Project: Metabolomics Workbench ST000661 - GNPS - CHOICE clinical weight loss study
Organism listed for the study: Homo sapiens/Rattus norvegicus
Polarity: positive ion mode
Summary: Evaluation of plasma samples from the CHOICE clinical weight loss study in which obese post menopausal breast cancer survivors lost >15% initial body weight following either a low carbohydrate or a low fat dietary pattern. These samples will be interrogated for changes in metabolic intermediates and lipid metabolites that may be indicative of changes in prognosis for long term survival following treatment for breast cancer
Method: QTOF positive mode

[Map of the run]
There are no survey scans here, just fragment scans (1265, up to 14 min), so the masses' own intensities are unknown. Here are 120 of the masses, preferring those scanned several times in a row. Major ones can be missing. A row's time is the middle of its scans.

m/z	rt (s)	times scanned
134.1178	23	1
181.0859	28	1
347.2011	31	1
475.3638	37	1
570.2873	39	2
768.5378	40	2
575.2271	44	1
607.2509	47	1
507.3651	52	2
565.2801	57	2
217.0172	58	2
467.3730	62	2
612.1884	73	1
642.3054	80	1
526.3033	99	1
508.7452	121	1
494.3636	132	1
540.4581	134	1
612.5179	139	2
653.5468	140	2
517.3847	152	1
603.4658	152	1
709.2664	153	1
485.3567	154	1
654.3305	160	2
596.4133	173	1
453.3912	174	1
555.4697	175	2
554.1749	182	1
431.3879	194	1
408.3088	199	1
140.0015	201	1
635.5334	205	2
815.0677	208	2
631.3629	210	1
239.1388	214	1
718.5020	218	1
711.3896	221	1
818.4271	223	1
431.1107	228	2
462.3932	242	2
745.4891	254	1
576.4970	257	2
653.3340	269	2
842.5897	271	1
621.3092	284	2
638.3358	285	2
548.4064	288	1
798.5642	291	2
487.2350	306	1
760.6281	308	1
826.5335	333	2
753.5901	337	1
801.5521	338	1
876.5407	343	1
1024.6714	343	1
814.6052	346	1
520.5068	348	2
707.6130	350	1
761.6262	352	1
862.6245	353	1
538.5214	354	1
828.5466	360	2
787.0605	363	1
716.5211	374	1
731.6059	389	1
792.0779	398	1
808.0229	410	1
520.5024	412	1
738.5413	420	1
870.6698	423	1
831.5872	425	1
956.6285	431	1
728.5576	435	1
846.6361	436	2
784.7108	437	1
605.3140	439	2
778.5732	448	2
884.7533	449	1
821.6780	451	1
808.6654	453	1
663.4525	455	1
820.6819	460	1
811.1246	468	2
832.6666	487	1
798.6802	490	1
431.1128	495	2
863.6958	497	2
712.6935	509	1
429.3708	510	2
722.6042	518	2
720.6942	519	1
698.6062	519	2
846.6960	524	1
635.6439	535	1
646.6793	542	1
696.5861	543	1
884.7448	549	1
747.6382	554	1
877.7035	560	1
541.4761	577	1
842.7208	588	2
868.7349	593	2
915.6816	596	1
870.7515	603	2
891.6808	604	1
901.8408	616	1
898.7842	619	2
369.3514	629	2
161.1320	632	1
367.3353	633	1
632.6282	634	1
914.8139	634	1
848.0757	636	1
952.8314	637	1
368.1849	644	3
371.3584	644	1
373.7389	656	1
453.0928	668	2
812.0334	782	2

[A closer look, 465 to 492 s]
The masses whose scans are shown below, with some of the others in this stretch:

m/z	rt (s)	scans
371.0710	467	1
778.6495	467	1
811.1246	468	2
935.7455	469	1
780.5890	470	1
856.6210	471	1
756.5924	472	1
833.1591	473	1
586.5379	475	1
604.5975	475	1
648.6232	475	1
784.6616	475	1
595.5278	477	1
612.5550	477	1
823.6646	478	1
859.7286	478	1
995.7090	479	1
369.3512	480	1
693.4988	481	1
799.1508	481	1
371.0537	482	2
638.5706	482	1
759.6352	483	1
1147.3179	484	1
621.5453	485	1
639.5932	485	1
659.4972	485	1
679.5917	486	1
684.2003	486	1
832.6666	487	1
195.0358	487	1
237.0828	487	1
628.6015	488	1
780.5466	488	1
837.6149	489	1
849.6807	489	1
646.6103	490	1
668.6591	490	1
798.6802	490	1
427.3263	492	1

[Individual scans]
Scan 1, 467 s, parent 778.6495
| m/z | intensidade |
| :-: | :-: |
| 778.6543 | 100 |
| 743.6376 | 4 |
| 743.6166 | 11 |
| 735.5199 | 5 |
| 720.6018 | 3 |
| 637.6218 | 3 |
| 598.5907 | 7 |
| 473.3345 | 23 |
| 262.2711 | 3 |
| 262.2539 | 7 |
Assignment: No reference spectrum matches. No formula scored well. Mass differences fit H2O + NH3 to 743.6166, C6H12O6 to 598.5907.

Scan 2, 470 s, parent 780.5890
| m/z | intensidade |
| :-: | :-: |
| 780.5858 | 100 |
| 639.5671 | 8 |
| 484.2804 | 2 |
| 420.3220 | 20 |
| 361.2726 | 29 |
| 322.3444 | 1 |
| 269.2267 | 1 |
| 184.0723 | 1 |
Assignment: Ion C45H83NO7P+, likely [M+H]+ of C45H82NO7P; structure open.
Assigned peaks:
  780.5858 = C45H83NO7P+ precursor
  484.2804 = C25H43NO6P+
  420.3220 = C22H47NO4P+
  361.2726 = C23H37O3+
  269.2267 = C20H29+
  184.0723 = C5H15NO4P+

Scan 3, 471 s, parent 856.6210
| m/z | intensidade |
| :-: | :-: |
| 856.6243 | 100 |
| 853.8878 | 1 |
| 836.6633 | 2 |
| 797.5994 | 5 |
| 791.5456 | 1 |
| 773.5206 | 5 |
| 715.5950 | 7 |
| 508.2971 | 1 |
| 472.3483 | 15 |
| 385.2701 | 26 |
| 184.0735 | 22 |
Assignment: The ion is C51H87NO7P+. Likely class: Glycerophospholipids.
Assigned peaks:
  856.6243 = C51H87NO7P+ precursor
  385.2701 = C18H42O6P+
  184.0735 = C5H15NO4P+

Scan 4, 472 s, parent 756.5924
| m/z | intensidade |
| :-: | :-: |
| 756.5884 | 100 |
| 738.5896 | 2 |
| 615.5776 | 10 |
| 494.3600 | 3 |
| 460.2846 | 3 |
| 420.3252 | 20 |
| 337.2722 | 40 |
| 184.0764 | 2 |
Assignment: Ion C43H83NO7P+, likely [M+H]+ of C43H82NO7P; structure open. Likely class: Glycerophospholipids.
Assigned peaks:
  756.5884 = C43H83NO7P+ precursor
  494.3600 = C25H53NO6P+
  460.2846 = C23H43NO6P+
  420.3252 = C22H47NO4P+
  337.2722 = C21H37O3+
  184.0764 = C12H10NO+

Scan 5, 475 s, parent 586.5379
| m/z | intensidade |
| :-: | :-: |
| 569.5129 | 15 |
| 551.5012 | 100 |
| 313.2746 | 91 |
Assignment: DG 16:0_16:0, C35H68O5, [M+NH4]+; diacylglycerol by its class-specific fragments.
Assigned peaks:
  569.5129 = C35H69O5+ loss of NH3
  551.5012 = C35H67O4+ loss of H2O + NH3
  313.2746 = C19H37O3+

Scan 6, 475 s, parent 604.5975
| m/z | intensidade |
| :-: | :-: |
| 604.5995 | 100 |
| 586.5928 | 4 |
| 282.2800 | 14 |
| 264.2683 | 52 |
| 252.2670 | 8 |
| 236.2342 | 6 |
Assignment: Ion C40H78NO2+, likely [M+H-H2O]+ of C40H79NO3; structure open. Likely class: Sphingolipids.
Assigned peaks:
  604.5995 = C40H78NO2+ precursor
  586.5928 = C40H76NO+ loss of H2O
  282.2800 = C18H36NO+
  264.2683 = C18H34N+

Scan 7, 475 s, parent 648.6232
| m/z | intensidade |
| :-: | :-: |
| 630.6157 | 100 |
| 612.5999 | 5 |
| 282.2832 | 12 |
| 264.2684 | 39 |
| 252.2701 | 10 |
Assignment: Ion C42H82NO3+, likely [M+H]+ of C42H81NO3; structure open. Likely class: Sphingolipids.
Assigned peaks:
  630.6157 = C42H80NO2+ loss of H2O
  264.2684 = C18H34N+
  252.2701 = C17H34N+

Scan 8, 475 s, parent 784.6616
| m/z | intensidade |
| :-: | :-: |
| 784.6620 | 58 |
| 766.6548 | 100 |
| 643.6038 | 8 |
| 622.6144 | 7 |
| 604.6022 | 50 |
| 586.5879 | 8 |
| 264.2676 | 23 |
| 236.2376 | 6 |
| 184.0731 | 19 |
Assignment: Ion C46H90NO8+, likely [M+H]+ of C46H89NO8; structure open. Likely class: Sphingolipids.
Assigned peaks:
  784.6620 = C46H90NO8+ precursor
  766.6548 = C46H88NO7+ loss of H2O
  643.6038 = C43H79O3+
  622.6144 = C40H80NO3+
  604.6022 = C40H78NO2+
  264.2676 = C18H34N+
  236.2376 = C16H30N+

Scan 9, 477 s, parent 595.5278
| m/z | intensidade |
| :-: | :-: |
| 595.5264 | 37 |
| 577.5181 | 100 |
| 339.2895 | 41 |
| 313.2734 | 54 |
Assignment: Tentative composition C37H71O5+.
Assigned peaks:
  595.5264 = C37H71O5+ precursor
  577.5181 = C37H69O4+ loss of H2O
  339.2895 = C21H39O3+
  313.2734 = C19H37O3+

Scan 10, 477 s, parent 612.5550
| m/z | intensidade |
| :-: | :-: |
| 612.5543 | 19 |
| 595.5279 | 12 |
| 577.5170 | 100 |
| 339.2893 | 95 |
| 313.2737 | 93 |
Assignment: Lipid: DG 16:0_18:1 (C37H70O5, [M+NH4]+).
Assigned peaks:
  612.5543 = C37H74NO5+ precursor
  595.5279 = C37H71O5+ loss of NH3
  577.5170 = C37H69O4+ loss of H2O + NH3
  339.2893 = C21H39O3+
  313.2737 = C19H37O3+

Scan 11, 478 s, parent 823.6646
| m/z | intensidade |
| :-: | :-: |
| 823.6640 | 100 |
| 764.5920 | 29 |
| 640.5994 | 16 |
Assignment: Ion C46H93N2NaO6P+, likely [M+Na]+ of C46H93N2O6P; structure open. Likely class: Sphingolipids.
Assigned peaks:
  823.6640 = C46H93N2NaO6P+ precursor
  764.5920 = C43H84NNaO6P+ loss of C3H9N

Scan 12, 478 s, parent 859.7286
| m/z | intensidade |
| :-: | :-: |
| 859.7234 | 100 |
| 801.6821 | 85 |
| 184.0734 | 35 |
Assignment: Ion C49H100N2O7P+, likely [M+H]+ of C49H99N2O7P; structure open.
Assigned peaks:
  859.7234 = C49H100N2O7P+ precursor
  801.6821 = C46H94N2O6P+ loss of C3H6O
  184.0734 = C5H15NO4P+

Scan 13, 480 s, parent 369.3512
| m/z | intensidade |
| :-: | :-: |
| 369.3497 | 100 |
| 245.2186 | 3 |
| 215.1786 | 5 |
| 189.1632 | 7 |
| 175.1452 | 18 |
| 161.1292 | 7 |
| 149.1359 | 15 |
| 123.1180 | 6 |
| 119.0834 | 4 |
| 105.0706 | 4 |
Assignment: The ion is C27H45+.

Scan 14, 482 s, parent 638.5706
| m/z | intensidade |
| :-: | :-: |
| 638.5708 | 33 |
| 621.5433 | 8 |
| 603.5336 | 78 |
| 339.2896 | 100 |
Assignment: diacylglycerol; DG 18:1_18:1; C39H72O5; [M+NH4]+.
Assigned peaks:
  638.5708 = C39H76NO5+ precursor
  621.5433 = C39H73O5+ loss of NH3
  603.5336 = C39H71O4+ loss of H2O + NH3
  339.2896 = C21H39O3+

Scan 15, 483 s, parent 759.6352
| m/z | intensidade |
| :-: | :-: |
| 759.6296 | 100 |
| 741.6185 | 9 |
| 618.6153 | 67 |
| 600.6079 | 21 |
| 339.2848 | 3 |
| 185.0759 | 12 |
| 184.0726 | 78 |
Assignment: Tentative composition C43H88N2O6P+.
Assigned peaks:
  759.6296 = C43H88N2O6P+ precursor
  618.6153 = C41H80NO2+
  600.6079 = C41H78NO+
  184.0726 = C5H15NO4P+

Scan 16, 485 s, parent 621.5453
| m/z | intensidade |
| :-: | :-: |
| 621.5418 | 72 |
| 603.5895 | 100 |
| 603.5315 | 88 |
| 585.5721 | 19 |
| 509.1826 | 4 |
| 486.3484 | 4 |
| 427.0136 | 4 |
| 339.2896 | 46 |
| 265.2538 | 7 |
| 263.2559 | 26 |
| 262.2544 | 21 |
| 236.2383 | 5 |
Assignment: Elutes with scan 14, and the two masses fit one molecule, C39H72O5, as [M+NH4]+ there and [M+H]+ here. That would make the ion C39H73O5+.

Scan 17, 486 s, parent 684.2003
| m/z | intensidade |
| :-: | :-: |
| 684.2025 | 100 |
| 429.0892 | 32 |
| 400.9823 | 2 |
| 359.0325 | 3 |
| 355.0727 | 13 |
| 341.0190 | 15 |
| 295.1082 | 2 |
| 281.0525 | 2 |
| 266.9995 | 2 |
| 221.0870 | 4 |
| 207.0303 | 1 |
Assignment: Reads as siloxane background ion.

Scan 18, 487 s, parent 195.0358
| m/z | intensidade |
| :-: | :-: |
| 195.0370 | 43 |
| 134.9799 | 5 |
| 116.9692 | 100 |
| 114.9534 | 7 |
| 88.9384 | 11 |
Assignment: Reads as inorganic or metal-containing ion.

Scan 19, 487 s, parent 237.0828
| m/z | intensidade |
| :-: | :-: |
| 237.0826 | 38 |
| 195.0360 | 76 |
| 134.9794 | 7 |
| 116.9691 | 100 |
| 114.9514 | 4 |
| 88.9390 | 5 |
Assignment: Reads as inorganic or metal-containing ion.

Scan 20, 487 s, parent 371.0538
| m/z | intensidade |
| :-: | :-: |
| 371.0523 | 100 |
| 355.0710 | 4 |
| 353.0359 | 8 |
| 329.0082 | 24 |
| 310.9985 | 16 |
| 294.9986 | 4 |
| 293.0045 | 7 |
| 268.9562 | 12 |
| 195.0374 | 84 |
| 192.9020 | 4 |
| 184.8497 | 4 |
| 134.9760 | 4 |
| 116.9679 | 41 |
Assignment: Reads as metal adduct ion.

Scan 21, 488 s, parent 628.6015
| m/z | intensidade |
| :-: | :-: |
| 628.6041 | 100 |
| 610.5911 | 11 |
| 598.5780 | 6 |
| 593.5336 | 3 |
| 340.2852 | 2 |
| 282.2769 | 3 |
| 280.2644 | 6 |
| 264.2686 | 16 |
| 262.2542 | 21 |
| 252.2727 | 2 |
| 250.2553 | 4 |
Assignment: The ion is C42H78NO2+.
Assigned peaks:
  628.6041 = C42H78NO2+ precursor
  610.5911 = C42H76NO+ loss of H2O
  280.2644 = C18H34NO+
  264.2686 = C18H34N+
  262.2542 = C18H32N+

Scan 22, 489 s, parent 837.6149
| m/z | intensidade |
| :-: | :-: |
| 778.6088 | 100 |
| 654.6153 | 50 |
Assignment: Tentative composition C50H86NaO8+. Another ion of the same compound would help confirm this.

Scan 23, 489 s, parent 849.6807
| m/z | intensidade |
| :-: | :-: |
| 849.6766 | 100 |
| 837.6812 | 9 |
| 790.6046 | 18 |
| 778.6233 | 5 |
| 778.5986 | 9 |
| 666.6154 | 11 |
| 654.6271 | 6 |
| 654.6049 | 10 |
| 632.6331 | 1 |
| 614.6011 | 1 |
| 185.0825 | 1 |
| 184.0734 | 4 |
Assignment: Tentative composition C49H94NaO9+. Another ion of the same compound would help confirm this.

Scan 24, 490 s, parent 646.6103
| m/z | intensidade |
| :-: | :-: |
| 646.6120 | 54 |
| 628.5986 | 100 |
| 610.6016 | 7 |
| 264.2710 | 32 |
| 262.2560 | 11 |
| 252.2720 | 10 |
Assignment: Tentative composition C42H80NO3+. Another ion of the same compound would help confirm this.

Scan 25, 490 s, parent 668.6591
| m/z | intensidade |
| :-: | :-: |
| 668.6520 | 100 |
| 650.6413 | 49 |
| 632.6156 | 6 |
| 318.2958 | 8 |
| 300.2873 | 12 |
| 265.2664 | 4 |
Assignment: A weak lead: Cer 42:0;O3, C42H85NO4, [M+H]+. This scan alone may not settle the call.
Assigned peaks:
  668.6520 = C42H86NO4+ precursor
  650.6413 = C42H84NO3+ loss of H2O

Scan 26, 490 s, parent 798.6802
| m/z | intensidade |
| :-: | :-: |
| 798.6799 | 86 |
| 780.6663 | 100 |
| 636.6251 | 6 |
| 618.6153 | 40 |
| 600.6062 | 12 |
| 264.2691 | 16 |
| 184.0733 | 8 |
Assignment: Ion C47H92NO8+, likely [M+H]+ of C47H91NO8; structure open.
Assigned peaks:
  798.6799 = C47H92NO8+ precursor
  780.6663 = C47H90NO7+ loss of H2O
  636.6251 = C41H82NO3+
  618.6153 = C41H80NO2+
  600.6062 = C41H78NO+
  264.2691 = C18H34N+

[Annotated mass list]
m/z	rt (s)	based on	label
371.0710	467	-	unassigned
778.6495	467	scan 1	unassigned
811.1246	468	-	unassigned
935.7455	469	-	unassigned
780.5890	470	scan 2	probably C45H82NO7P [M+H]+
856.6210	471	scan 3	C51H87NO7P+
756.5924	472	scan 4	probably C43H82NO7P [M+H]+
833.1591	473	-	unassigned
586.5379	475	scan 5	DG 16:0_16:0, C35H68O5 [M+NH4]+
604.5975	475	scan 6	probably C40H79NO3 [M+H-H2O]+
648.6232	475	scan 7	probably C42H81NO3 [M+H]+
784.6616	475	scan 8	probably C46H89NO8 [M+H]+
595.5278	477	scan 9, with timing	probably [M+H]+ of the molecule that gives 612.5550 (DG 16:0_18:1)
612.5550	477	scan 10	DG 16:0_18:1, C37H70O5 [M+NH4]+
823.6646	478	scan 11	probably C46H93N2O6P [M+Na]+
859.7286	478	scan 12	probably C49H99N2O7P [M+H]+
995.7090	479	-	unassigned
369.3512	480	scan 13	probably C27H45+
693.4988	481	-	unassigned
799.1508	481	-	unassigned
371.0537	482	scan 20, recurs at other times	probably a metal adduct ion (perhaps background, or a peak's tail)
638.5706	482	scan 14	DG 18:1_18:1, C39H72O5 [M+NH4]+
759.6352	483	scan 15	tentatively C43H88N2O6P+
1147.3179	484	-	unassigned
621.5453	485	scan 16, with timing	probably [M+H]+ of the molecule that gives 638.5706 (DG 18:1_18:1)
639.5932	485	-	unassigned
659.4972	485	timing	probably [M+K]+ of the molecule that gives 638.5706 (DG 18:1_18:1)
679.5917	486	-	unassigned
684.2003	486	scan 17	probably a siloxane background ion
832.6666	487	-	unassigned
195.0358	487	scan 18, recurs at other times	probably an inorganic or metal-containing ion (perhaps background, or a peak's tail)
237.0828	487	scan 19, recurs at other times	probably an inorganic or metal-containing ion (perhaps background, or a peak's tail)
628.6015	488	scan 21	C42H78NO2+
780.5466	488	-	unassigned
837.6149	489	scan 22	tentatively C50H86NaO8+
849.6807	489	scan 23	tentatively C49H94NaO9+
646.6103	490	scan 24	tentatively C42H80NO3+
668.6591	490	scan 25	tentatively Cer 42:0;O3, C42H85NO4 [M+H]+
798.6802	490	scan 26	probably C47H91NO8 [M+H]+
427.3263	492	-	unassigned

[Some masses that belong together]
- At 477 s, 2 masses probably come from one molecule, DG 16:0_18:1 (C37H70O5): 612.5550 [M+NH4]+ and 595.5278 [M+H]+.
- At 482 s, 3 masses probably come from one molecule, DG 18:1_18:1 (C39H72O5): 638.5706 [M+NH4]+, 621.5453 [M+H]+ and 659.4972 [M+K]+.